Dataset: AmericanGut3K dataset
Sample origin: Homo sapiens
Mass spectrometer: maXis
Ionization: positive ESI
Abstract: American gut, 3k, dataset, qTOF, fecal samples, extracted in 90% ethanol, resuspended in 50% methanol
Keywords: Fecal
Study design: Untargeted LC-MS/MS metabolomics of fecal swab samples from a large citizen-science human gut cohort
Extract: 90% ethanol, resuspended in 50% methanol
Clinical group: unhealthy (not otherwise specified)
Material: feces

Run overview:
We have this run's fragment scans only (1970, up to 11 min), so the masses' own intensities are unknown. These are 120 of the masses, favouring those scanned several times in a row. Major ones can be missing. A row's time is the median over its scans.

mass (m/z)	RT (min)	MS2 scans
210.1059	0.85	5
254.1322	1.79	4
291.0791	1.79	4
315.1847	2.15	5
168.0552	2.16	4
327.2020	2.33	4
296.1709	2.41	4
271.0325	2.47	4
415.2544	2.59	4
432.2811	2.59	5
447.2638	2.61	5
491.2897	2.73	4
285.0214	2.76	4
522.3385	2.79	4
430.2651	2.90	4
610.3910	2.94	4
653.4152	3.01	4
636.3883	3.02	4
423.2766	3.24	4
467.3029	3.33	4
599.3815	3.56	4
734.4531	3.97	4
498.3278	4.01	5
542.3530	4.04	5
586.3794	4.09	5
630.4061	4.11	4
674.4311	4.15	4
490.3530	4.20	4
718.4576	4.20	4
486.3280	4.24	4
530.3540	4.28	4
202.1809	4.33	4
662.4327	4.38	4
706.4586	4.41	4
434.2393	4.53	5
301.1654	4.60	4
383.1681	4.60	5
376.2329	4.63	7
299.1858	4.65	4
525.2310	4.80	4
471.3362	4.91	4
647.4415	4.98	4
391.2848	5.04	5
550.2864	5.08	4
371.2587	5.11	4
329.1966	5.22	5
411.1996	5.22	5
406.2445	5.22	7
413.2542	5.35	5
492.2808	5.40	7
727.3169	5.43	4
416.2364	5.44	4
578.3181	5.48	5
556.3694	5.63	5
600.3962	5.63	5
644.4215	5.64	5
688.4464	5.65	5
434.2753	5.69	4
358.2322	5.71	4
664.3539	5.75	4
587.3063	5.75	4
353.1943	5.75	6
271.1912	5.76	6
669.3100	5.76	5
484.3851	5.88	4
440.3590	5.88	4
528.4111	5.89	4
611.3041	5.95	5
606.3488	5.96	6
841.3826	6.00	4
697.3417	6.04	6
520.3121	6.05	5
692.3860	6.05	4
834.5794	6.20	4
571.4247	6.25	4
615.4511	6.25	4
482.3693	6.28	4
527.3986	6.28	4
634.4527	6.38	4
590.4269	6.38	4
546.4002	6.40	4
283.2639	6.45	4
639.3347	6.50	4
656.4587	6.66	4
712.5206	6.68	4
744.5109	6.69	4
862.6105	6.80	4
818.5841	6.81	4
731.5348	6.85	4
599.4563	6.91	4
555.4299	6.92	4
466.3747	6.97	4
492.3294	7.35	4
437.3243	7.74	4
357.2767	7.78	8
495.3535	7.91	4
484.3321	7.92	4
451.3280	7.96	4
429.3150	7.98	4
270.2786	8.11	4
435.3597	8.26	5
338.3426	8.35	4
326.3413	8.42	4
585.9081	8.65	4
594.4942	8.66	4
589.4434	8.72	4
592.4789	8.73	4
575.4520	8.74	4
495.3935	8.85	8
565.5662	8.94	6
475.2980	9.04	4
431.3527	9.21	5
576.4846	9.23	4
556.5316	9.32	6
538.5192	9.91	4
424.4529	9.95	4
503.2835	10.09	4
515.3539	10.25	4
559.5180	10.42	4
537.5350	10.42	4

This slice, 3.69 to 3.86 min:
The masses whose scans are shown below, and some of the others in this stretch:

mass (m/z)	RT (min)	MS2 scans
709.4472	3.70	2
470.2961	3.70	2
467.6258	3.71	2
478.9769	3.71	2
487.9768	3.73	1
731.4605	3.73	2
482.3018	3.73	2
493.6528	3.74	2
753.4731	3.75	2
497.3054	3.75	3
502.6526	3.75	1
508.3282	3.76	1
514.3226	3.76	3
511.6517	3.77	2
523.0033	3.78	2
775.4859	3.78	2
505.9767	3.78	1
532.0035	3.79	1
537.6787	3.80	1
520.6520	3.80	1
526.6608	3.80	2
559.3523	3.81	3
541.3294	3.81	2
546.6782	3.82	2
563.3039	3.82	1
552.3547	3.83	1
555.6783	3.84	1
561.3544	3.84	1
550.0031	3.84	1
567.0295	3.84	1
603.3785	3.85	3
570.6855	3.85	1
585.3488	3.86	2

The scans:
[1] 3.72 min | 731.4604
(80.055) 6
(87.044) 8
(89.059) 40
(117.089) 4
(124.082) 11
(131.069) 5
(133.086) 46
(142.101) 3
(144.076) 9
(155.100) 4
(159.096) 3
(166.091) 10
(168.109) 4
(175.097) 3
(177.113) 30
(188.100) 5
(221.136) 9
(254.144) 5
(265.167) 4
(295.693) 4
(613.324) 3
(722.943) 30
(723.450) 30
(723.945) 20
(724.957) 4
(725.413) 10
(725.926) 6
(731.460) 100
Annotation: Fragments with one fitting formula: 144.076 C5H10N3O2+, 89.059 C4H9O2+, 87.044 C4H7O2+. Possible markers: 89.059 (polyethylene glycol unit). Formula: undetermined. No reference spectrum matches.

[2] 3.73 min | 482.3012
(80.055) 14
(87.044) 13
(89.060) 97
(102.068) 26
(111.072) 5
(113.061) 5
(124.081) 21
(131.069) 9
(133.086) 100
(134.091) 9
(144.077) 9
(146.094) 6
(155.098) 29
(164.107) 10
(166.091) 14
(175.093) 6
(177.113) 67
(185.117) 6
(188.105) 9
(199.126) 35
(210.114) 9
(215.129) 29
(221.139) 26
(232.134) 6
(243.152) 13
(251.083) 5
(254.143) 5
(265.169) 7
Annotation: Fragments with one fitting formula: 89.060 C4H9O2+, 87.044 C4H7O2+. Possible markers: 89.060 (polyethylene glycol unit). Formula: undetermined. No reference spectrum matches.

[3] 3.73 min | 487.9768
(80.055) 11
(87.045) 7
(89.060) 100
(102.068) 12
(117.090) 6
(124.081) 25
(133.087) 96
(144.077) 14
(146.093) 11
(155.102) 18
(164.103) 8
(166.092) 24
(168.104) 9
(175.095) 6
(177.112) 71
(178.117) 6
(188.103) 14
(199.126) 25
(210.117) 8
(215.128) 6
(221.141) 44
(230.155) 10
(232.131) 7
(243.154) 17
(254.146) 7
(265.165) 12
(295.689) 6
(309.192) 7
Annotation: Fragments with one fitting formula: 89.060 C4H9O2+, 87.045 C4H7O2+. Possible markers: 89.060 (polyethylene glycol unit). Formula: undetermined. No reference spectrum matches.

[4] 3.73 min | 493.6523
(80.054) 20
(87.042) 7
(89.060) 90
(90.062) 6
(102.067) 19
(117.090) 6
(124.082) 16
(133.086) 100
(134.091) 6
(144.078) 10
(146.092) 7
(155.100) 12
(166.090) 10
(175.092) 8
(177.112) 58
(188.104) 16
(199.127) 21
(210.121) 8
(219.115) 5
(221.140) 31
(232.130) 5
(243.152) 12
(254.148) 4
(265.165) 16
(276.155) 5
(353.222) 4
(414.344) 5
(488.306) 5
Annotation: Fragments with one fitting formula: 146.092 C5H12N3O2+, 89.060 C4H9O2+. Possible markers: 89.060 (polyethylene glycol unit). Formula: undetermined. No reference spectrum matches.

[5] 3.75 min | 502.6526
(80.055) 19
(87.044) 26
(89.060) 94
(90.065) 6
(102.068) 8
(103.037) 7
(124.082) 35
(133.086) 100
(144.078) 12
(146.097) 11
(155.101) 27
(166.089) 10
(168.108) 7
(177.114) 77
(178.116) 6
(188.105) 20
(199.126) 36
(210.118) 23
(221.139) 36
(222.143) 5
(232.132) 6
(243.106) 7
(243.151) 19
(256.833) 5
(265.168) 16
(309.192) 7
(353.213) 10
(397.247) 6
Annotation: Fragments with one fitting formula: 146.097 C10H12N+, 89.060 C4H9O2+, 87.044 C4H7O2+. Possible markers: 89.060 (polyethylene glycol unit). Formula: undetermined. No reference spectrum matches.

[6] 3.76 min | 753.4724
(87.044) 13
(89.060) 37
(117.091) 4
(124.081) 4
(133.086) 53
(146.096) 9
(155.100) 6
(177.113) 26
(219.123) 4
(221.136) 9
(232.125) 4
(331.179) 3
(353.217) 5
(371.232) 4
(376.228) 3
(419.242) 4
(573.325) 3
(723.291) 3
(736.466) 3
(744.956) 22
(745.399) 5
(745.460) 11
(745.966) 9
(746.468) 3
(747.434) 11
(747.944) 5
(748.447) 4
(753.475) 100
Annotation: Fragments with one fitting formula: 146.096 C10H12N+, 117.091 C6H13O2+, 89.060 C4H9O2+, 87.044 C4H7O2+. Possible markers: 89.060 (polyethylene glycol unit). Formula: undetermined. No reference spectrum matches.

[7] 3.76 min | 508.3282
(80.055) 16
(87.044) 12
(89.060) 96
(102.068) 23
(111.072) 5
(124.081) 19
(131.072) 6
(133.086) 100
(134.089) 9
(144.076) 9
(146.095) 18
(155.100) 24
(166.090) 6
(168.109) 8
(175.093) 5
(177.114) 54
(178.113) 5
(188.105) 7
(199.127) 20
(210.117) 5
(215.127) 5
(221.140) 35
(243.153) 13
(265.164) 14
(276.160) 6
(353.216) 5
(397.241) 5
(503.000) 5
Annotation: Tentative composition C28H46NO7+. A better scan would help confirm this. (p = 0.76).
Peak assignments: 87.044 C4H7O2+ | 146.095 C10H12N+ | 188.105 C12H14NO+ | 215.127 C11H19O4+ | 265.164 C12H25O6+ | 276.160 C16H22NO3+

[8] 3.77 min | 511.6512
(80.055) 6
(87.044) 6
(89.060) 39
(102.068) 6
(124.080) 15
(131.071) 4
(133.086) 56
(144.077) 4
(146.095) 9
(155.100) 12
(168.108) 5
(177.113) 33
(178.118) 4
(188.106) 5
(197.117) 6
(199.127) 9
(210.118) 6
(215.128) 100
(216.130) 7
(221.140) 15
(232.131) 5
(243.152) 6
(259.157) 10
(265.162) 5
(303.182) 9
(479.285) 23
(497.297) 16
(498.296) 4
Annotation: Fragments with one fitting formula: 89.060 C4H9O2+, 87.044 C4H7O2+. Possible markers: 89.060 (polyethylene glycol unit). Formula: undetermined. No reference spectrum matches.

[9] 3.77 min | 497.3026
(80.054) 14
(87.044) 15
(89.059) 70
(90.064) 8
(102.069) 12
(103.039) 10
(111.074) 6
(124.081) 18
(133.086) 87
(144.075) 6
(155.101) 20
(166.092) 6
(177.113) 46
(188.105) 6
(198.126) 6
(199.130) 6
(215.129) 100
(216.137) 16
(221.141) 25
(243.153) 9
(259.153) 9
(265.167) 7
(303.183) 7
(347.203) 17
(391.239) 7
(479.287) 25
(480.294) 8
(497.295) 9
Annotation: Fragments with one fitting formula: 144.075 C5H10N3O2+, 103.039 C4H7O3+, 89.059 C4H9O2+, 87.044 C4H7O2+. Possible markers: 89.059 (polyethylene glycol unit). Formula: undetermined. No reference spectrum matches.

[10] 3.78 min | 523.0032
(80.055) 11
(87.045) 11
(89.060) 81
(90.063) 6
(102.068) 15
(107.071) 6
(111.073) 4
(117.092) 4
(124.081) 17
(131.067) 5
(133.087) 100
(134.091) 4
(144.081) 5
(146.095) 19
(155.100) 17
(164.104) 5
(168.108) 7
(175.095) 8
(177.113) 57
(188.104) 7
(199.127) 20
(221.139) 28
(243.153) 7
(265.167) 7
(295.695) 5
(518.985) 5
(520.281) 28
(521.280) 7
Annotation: Fragments with one fitting formula: 89.060 C4H9O2+, 87.045 C4H7O2+. Possible markers: 89.060 (polyethylene glycol unit). Formula: undetermined. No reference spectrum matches.

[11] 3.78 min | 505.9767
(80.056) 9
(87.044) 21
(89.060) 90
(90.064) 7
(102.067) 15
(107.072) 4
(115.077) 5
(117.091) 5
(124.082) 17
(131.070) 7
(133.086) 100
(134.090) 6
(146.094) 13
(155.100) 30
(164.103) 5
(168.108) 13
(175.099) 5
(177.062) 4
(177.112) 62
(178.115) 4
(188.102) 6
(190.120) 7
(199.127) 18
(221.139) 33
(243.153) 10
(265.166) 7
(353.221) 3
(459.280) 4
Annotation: Fragments with one fitting formula: 131.070 C6H11O3+, 117.091 C6H13O2+, 89.060 C4H9O2+, 87.044 C4H7O2+. Possible markers: 89.060 (polyethylene glycol unit). Formula: undetermined. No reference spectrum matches.

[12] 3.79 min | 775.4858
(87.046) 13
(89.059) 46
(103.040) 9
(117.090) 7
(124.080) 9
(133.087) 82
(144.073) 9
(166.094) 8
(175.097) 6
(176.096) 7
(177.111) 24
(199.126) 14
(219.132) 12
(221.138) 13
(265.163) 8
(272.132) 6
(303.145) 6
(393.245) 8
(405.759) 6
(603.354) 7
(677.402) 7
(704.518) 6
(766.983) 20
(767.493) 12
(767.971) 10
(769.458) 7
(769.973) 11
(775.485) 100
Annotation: Tentative composition C40H71O14+.

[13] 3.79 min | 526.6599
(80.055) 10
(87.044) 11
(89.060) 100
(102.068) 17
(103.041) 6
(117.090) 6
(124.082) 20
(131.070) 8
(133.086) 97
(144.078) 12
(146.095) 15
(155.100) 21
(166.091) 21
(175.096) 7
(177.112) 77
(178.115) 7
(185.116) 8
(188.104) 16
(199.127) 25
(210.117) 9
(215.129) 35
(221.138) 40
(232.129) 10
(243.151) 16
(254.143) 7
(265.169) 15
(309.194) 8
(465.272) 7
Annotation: Fragments with one fitting formula: 89.060 C4H9O2+, 87.044 C4H7O2+. Possible markers: 89.060 (polyethylene glycol unit). Formula: undetermined. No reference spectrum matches.

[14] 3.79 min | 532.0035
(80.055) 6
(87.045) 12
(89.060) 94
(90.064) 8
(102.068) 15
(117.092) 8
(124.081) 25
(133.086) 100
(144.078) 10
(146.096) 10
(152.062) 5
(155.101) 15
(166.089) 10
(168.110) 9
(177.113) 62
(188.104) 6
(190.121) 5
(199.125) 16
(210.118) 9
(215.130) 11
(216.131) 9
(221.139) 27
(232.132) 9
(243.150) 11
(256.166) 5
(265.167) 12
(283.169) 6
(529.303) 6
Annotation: Fragments with one fitting formula: 146.096 C10H12N+, 117.092 C6H13O2+, 89.060 C4H9O2+, 87.045 C4H7O2+. Possible markers: 89.060 (polyethylene glycol unit). Formula: undetermined. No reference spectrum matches.

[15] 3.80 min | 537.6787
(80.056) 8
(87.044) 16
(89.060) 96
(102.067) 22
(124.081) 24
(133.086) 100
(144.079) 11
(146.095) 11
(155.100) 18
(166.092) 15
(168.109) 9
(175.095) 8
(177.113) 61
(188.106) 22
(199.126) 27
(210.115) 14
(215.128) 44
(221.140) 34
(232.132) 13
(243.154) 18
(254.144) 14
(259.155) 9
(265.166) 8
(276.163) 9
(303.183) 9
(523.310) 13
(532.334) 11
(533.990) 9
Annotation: Fragments with one fitting formula: 89.060 C4H9O2+, 87.044 C4H7O2+. Possible markers: 89.060 (polyethylene glycol unit). Formula: undetermined. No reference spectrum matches.

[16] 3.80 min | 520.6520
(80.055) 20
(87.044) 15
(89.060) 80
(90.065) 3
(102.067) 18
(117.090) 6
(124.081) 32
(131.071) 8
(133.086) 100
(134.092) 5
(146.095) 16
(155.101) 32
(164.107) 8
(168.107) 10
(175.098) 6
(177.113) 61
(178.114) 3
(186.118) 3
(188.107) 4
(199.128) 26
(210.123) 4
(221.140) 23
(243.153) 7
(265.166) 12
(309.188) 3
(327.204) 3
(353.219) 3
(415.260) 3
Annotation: Fragments with one fitting formula: 89.060 C4H9O2+, 87.044 C4H7O2+. Possible markers: 89.060 (polyethylene glycol unit). Formula: undetermined. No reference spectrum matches.

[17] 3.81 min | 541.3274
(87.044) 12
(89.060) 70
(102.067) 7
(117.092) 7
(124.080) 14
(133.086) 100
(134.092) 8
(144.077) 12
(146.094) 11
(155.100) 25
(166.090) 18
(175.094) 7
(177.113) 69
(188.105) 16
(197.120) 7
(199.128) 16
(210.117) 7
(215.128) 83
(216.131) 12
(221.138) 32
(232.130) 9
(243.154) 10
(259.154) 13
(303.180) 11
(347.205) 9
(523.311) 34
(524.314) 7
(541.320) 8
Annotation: Fragments with one fitting formula: 89.060 C4H9O2+, 87.044 C4H7O2+. Possible markers: 89.060 (polyethylene glycol unit). Formula: undetermined. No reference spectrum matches.

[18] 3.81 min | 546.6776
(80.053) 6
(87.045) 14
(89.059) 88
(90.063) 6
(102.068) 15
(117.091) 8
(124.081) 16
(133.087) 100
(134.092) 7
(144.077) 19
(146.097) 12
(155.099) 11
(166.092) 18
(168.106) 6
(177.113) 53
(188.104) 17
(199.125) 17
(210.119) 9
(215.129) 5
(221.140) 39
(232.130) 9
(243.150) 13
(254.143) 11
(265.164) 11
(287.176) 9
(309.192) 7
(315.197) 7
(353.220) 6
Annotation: Fragments with one fitting formula: 146.097 C10H12N+, 89.059 C4H9O2+, 87.045 C4H7O2+. Possible markers: 89.059 (polyethylene glycol unit). Formula: undetermined. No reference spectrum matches.

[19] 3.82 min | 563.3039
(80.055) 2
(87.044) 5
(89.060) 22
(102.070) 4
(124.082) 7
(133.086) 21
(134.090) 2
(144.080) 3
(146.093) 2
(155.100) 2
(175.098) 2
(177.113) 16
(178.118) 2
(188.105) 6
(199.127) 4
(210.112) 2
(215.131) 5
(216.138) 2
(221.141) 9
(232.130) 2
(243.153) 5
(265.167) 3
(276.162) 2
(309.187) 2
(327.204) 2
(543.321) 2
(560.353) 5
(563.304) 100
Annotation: Tentative composition C27H47O12+. A better scan would help confirm this.

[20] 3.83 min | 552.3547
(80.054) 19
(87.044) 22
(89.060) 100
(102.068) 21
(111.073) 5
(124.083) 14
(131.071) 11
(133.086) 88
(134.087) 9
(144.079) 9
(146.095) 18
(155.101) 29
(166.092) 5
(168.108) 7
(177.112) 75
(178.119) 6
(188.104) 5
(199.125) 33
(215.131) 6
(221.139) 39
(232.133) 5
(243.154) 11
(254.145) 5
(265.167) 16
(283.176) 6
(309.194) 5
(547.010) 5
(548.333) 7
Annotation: Fragments with one fitting formula: 131.071 C6H11O3+, 89.060 C4H9O2+, 87.044 C4H7O2+. Possible markers: 89.060 (polyethylene glycol unit). Formula: undetermined. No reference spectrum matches.

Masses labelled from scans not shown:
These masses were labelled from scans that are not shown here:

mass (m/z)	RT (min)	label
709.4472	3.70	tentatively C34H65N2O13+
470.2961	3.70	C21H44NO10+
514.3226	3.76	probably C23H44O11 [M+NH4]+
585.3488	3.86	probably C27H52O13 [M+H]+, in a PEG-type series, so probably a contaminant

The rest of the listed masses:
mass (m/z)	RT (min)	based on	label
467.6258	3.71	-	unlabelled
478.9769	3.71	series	likely a PEG-type polymer or detergent, in a series 44.026 Da apart in neutral mass
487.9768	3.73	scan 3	unlabelled
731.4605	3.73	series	likely a PEG-type polymer or detergent, in a series 44.026 Da apart in neutral mass
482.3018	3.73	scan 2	unlabelled
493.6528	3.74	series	likely a PEG-type polymer or detergent, in a series 44.026 Da apart in neutral mass
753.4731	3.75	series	likely a PEG-type polymer or detergent, in a series 44.026 Da apart in neutral mass
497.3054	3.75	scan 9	unlabelled
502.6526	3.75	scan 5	unlabelled
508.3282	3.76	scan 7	tentatively C28H46NO7+, in a PEG-type series, so probably a contaminant
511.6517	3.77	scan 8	unlabelled
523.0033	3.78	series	likely a PEG-type polymer or detergent, in a series 44.026 Da apart in neutral mass
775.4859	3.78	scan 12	tentatively C40H71O14+, in a PEG-type series, so probably a contaminant
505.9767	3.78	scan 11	unlabelled
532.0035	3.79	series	likely a PEG-type polymer or detergent, in a series 44.026 Da apart in neutral mass
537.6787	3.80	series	likely a PEG-type polymer or detergent, in a series 44.026 Da apart in neutral mass
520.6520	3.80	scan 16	unlabelled
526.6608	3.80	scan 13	unlabelled
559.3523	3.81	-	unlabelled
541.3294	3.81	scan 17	unlabelled
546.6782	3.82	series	likely a PEG-type polymer or detergent, in a series 44.026 Da apart in neutral mass
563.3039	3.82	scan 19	tentatively C27H47O12+
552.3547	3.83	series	likely a PEG-type polymer or detergent, in a series 44.026 Da apart in neutral mass
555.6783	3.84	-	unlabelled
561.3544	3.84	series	likely a PEG-type polymer or detergent, in a series 44.026 Da apart in neutral mass
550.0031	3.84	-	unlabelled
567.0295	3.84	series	likely a PEG-type polymer or detergent, in a series 44.026 Da apart in neutral mass
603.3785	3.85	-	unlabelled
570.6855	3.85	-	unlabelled